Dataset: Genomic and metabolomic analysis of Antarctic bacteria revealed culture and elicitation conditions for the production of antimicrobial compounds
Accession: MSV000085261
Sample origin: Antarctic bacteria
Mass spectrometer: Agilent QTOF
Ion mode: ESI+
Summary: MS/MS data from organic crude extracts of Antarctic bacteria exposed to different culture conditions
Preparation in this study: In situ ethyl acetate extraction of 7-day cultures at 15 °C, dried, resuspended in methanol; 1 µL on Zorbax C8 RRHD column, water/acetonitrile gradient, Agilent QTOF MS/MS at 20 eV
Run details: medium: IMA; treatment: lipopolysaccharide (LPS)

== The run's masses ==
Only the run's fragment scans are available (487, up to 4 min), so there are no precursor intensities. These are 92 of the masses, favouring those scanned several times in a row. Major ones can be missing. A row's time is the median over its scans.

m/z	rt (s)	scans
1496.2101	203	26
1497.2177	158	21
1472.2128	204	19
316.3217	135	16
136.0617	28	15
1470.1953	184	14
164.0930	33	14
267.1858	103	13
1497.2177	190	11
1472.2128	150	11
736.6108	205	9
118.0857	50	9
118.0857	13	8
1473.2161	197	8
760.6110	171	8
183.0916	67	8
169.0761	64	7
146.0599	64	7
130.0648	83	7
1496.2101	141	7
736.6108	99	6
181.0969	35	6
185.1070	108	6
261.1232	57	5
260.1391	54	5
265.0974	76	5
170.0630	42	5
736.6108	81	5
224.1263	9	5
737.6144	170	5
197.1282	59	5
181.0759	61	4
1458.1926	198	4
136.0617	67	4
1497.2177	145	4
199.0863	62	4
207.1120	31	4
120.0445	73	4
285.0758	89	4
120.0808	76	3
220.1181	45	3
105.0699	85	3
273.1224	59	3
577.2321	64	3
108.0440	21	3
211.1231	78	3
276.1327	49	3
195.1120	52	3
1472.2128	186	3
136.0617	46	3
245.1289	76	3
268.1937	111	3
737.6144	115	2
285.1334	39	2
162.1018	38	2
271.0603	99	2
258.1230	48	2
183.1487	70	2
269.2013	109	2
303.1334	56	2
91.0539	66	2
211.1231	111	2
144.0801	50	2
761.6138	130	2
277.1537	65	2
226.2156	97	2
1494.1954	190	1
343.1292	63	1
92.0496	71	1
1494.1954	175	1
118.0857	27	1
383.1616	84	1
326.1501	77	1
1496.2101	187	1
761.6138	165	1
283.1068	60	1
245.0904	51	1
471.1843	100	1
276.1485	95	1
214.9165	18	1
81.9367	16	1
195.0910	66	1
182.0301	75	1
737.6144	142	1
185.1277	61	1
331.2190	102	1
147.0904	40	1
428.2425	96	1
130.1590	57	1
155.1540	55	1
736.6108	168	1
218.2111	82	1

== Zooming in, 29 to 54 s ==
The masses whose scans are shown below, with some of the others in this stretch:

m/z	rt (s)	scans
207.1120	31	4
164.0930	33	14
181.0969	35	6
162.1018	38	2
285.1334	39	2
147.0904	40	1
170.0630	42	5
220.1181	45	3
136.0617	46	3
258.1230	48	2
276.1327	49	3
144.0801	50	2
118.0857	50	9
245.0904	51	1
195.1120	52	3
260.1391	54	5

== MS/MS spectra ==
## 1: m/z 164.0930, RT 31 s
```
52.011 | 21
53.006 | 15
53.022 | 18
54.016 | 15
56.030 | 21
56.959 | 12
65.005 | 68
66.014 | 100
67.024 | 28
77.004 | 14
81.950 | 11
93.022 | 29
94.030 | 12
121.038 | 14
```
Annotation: Tentative composition C7H10N5+. This scan alone may not settle the call. Much of the strong signal is not assigned to this ion.

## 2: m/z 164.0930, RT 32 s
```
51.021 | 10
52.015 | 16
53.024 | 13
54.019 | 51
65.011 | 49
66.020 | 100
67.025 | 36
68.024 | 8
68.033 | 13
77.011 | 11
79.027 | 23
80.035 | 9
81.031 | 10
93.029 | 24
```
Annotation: The ion is C7H10N5+. This scan alone may not settle the call. Much of the strong signal is not assigned to this ion.

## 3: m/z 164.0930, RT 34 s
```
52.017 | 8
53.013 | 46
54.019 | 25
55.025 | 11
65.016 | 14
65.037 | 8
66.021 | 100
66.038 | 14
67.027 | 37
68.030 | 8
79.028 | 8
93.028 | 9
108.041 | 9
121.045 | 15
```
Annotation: Likely 6-dimethylaminopurine, CN(C)c1ncnc2nc[nH]c12 (C7H9N5, [M+H]+).
Peaks: 79.028 C4H3N2+ loss of C3H7N3 | 53.013 C2HN2+ | 52.017 C3H2N+
Ranked candidates for C7H9N5 [M+H]+: 84% 6-dimethylaminopurine, CN(C)c1ncnc2nc[nH]c12 | 16% other

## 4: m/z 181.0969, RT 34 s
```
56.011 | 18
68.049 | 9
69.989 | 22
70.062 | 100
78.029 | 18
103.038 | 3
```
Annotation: The ion is C9H13N2O2+. This scan alone may not settle the call. Much of the strong signal is not assigned to this ion.

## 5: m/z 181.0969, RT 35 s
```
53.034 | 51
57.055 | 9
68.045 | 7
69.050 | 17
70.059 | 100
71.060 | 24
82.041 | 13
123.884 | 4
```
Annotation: Tentative composition C9H13N2O2+. This scan alone may not settle the call. Much of the strong signal is not assigned to this ion.

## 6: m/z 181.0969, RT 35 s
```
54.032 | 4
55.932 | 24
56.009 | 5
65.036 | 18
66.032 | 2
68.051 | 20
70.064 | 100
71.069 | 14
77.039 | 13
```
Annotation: The ion is C9H13N2O2+. This scan alone may not settle the call.
Peaks: 77.039 C6H5+ | 70.064 C4H8N+

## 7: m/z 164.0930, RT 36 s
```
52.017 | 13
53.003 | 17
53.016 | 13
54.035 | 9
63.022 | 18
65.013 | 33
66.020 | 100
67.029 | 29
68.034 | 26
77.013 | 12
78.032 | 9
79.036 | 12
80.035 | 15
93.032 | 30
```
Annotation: Likely 6-dimethylaminopurine, CN(C)c1ncnc2nc[nH]c12 (C7H9N5, [M+H]+).
Peaks: 78.032 C5H4N+ loss of C2H6N4 | 77.013 C4HN2+ loss of C3H9N3 | 67.029 C3H3N2+ loss of C4H7N3 | 65.013 C3HN2+ loss of C4H9N3 | 52.017 C3H2N+
Ranked candidates for C7H9N5 [M+H]+: 84% 6-dimethylaminopurine, CN(C)c1ncnc2nc[nH]c12 | 16% other

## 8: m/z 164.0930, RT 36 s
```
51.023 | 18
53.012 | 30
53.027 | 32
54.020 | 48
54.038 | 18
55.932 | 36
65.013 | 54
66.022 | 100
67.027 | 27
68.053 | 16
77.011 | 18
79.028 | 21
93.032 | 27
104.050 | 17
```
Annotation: Likely 6-dimethylaminopurine, CN(C)c1ncnc2nc[nH]c12 (C7H9N5, [M+H]+).
Peaks: 79.028 C4H3N2+ loss of C3H7N3 | 65.013 C3HN2+ loss of C4H9N3 | 53.012 C2HN2+ | 51.023 C4H3+
Ranked candidates for C7H9N5 [M+H]+: 77% 6-dimethylaminopurine, CN(C)c1ncnc2nc[nH]c12 | 5% N,N-dimethylpurin-4-amine, CN(C)C12N=CN=CC1=NC=N2 | 18% other

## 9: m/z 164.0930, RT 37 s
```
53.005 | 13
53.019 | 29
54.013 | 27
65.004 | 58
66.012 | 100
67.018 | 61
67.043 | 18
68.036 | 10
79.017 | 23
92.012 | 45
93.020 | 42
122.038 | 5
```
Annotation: The ion is C7H10N5+. This scan alone may not settle the call. Much of the strong signal is not assigned to this ion.

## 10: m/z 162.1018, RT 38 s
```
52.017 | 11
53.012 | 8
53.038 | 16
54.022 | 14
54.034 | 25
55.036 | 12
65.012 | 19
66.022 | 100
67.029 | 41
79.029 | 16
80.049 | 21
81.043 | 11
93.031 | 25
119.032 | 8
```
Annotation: Ion C9H12N3+, likely [M+H]+ of C9H11N3; structure open.
Peaks: 81.043 C4H5N2+ loss of C5H7N | 80.049 C5H6N+ loss of C4H6N2 | 79.029 C4H3N2+ loss of C5H9N | 67.029 C3H3N2+ loss of C6H9N | 65.012 C3HN2+ loss of C6H11N | 54.034 C3H4N+ | 53.038 C4H5+ | 53.012 C2HN2+ | 52.017 C3H2N+

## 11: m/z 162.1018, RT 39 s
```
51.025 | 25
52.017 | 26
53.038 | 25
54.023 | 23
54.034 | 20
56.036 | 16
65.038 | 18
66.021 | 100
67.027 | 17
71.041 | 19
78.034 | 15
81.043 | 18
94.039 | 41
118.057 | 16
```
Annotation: Ion C9H12N3+, likely [M+H]+ of C9H11N3; structure open.
Peaks: 94.039 C4H4N3+ loss of C5H8 | 81.043 C4H5N2+ loss of C5H7N | 78.034 C5H4N+ loss of C4H8N2 | 65.038 C5H5+ loss of C4H7N3 | 54.034 C3H4N+ | 53.038 C4H5+ | 52.017 C3H2N+

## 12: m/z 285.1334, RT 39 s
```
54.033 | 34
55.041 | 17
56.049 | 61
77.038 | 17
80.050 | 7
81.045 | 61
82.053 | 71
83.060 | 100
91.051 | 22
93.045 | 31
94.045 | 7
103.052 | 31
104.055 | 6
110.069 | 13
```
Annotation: Neutral losses: C8H13NO5 to 82.053. Small ions: 81.045 C4H5N2+, 80.050 C5H6N+, 77.038 C6H5+, 56.049 C3H6N+, 54.033 C3H4N+.

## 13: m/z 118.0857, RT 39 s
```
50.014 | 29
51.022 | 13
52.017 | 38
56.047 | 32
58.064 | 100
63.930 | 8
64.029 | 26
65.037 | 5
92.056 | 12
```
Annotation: Tentative composition C5H12NO2+.
Peaks: 65.037 C5H5+ loss of 2 H2O + NH3 | 58.064 C3H8N+ loss of C2H4O2 | 52.017 C3H2N+ | 51.022 C4H3+

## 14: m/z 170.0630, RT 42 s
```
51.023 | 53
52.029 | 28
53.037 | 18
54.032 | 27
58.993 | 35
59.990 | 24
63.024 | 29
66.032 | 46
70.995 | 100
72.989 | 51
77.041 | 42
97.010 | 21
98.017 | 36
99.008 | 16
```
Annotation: The ion is C8H12NOS+. This scan alone may not settle the call.
Peaks: 97.010 C5H5S+ loss of C3H7NO | 77.041 C3H9S+ loss of C5H3NO | 70.995 C3H3S+ loss of C5H9NO | 66.032 C4H4N+ | 63.024 C5H3+ | 59.990 CH2NS+ | 54.032 C3H4N+ | 53.037 C4H5+ | 51.023 C4H3+

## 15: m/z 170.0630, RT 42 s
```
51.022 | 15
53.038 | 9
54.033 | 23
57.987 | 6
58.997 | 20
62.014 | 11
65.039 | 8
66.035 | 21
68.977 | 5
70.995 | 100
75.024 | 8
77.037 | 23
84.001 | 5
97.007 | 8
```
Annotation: Ion C8H12NOS+, likely [M+H]+ of C8H11NOS; structure open.
Peaks: 77.037 C6H5+ loss of C2H7NOS | 70.995 C3H3S+ loss of C5H9NO | 66.035 C4H4N+ | 65.039 C5H5+ | 54.033 C3H4N+ | 53.038 C4H5+ | 51.022 C4H3+

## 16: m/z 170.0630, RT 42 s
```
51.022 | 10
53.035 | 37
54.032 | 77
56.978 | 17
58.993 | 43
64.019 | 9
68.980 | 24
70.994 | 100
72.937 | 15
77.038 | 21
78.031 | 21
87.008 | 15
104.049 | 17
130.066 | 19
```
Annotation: Ion C8H12NOS+, likely [M+H]+ of C8H11NOS; structure open.
Peaks: 104.049 C7H6N+ | 77.038 C6H5+ loss of C2H7NOS | 70.994 C3H3S+ loss of C5H9NO | 68.980 C3HS+ | 64.019 C4H2N+ | 58.993 C2H3S+ | 56.978 C2HS+ | 51.022 C4H3+

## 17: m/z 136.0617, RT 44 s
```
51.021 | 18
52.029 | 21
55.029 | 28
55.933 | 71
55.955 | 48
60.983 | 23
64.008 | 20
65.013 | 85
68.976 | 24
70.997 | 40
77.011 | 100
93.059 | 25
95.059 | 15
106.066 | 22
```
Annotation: The ion is C5H6N5+. This scan alone may not settle the call. Much of the strong signal is not assigned to this ion.

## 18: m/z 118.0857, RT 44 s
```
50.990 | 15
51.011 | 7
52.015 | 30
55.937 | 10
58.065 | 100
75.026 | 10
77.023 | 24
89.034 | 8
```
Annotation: The ion is C5H12NO2+. This scan alone may not settle the call.
Peaks: 58.065 C3H8N+ loss of C2H4O2

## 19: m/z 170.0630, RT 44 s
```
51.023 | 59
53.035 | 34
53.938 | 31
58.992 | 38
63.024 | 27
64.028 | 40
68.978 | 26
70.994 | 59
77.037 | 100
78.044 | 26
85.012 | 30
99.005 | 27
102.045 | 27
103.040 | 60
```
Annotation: The ion is C8H12NOS+. This scan alone may not settle the call.
Peaks: 85.012 C4H5S+ loss of C4H7NO | 77.037 C6H5+ loss of C2H7NOS | 70.994 C3H3S+ loss of C5H9NO | 68.978 C3HS+ | 51.023 C4H3+

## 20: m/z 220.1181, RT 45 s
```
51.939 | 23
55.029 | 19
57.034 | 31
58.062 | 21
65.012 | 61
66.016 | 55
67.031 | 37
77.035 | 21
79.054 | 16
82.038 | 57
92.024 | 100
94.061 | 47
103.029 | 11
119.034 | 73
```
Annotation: Small ions: 57.034 C3H5O+, 55.029 C2H3N2+.

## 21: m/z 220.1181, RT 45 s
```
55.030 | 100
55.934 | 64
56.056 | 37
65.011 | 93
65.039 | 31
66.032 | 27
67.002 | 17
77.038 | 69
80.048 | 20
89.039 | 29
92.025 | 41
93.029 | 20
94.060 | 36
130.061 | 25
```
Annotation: Small ions: 89.039 C7H5+, 55.030 C2H3N2+.

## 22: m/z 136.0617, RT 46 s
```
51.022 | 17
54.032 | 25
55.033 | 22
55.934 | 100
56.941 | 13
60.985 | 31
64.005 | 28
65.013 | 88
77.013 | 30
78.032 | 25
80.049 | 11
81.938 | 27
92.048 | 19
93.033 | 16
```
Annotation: Tentative composition C5H6N5+. Much of the strong signal is not assigned to this ion.

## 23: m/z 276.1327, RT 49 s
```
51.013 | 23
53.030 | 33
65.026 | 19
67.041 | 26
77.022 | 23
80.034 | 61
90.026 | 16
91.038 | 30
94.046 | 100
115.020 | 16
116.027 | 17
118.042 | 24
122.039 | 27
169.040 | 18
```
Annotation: Small ions: 91.038 C3H7O3+, 77.022 C2H5O3+.

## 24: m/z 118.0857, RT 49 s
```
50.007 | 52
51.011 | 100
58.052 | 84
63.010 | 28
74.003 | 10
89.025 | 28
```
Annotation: The ion is C5H12NO2+. Much of the strong signal is not assigned to this ion.

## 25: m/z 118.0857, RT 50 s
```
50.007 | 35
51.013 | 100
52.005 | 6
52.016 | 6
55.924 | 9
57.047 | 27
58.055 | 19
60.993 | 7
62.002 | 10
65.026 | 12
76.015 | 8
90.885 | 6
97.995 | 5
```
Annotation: The ion is C5H12NO2+. This scan alone may not settle the call. Much of the strong signal is not assigned to this ion.

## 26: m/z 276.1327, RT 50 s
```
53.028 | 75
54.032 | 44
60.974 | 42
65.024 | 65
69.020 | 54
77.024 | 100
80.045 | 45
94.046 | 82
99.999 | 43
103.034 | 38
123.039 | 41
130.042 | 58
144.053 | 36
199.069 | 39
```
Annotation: Small ions: 54.032 C3H4N+.

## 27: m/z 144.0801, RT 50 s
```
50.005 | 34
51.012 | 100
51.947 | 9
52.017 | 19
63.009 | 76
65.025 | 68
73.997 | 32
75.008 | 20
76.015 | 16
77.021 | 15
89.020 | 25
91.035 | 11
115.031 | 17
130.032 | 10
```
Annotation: The ion is C10H10N+. This scan alone may not settle the call. Much of the strong signal is not assigned to this ion.

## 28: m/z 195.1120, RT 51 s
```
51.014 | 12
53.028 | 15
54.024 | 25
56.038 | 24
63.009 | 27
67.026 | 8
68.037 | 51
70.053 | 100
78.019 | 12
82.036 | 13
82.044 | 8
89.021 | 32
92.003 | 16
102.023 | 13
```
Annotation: Tentative composition C10H15N2O2+.

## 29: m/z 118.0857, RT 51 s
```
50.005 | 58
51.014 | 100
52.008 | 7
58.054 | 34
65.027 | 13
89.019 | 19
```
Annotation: The ion is C5H12NO2+. This scan alone may not settle the call. Much of the strong signal is not assigned to this ion.

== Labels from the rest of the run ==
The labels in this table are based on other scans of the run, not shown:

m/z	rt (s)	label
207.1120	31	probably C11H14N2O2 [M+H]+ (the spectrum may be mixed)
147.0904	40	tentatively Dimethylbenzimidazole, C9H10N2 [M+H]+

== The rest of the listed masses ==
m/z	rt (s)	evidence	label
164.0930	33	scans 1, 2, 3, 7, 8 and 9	likely 6-dimethylaminopurine, C7H9N5 [M+H]+
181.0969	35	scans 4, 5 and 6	probably C9H13N2O2+ (the spectrum may be mixed)
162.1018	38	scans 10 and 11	probably C9H11N3 [M+H]+
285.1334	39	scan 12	no label
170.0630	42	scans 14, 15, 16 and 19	probably C8H11NOS [M+H]+
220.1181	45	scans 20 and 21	no label
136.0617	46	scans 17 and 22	probably C5H6N5+ (the spectrum may be mixed)
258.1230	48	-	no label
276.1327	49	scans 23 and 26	no label
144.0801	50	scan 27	probably C10H10N+ (the spectrum may be mixed)
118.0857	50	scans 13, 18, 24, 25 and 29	tentatively C5H12NO2+
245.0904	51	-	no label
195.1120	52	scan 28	tentatively C10H15N2O2+
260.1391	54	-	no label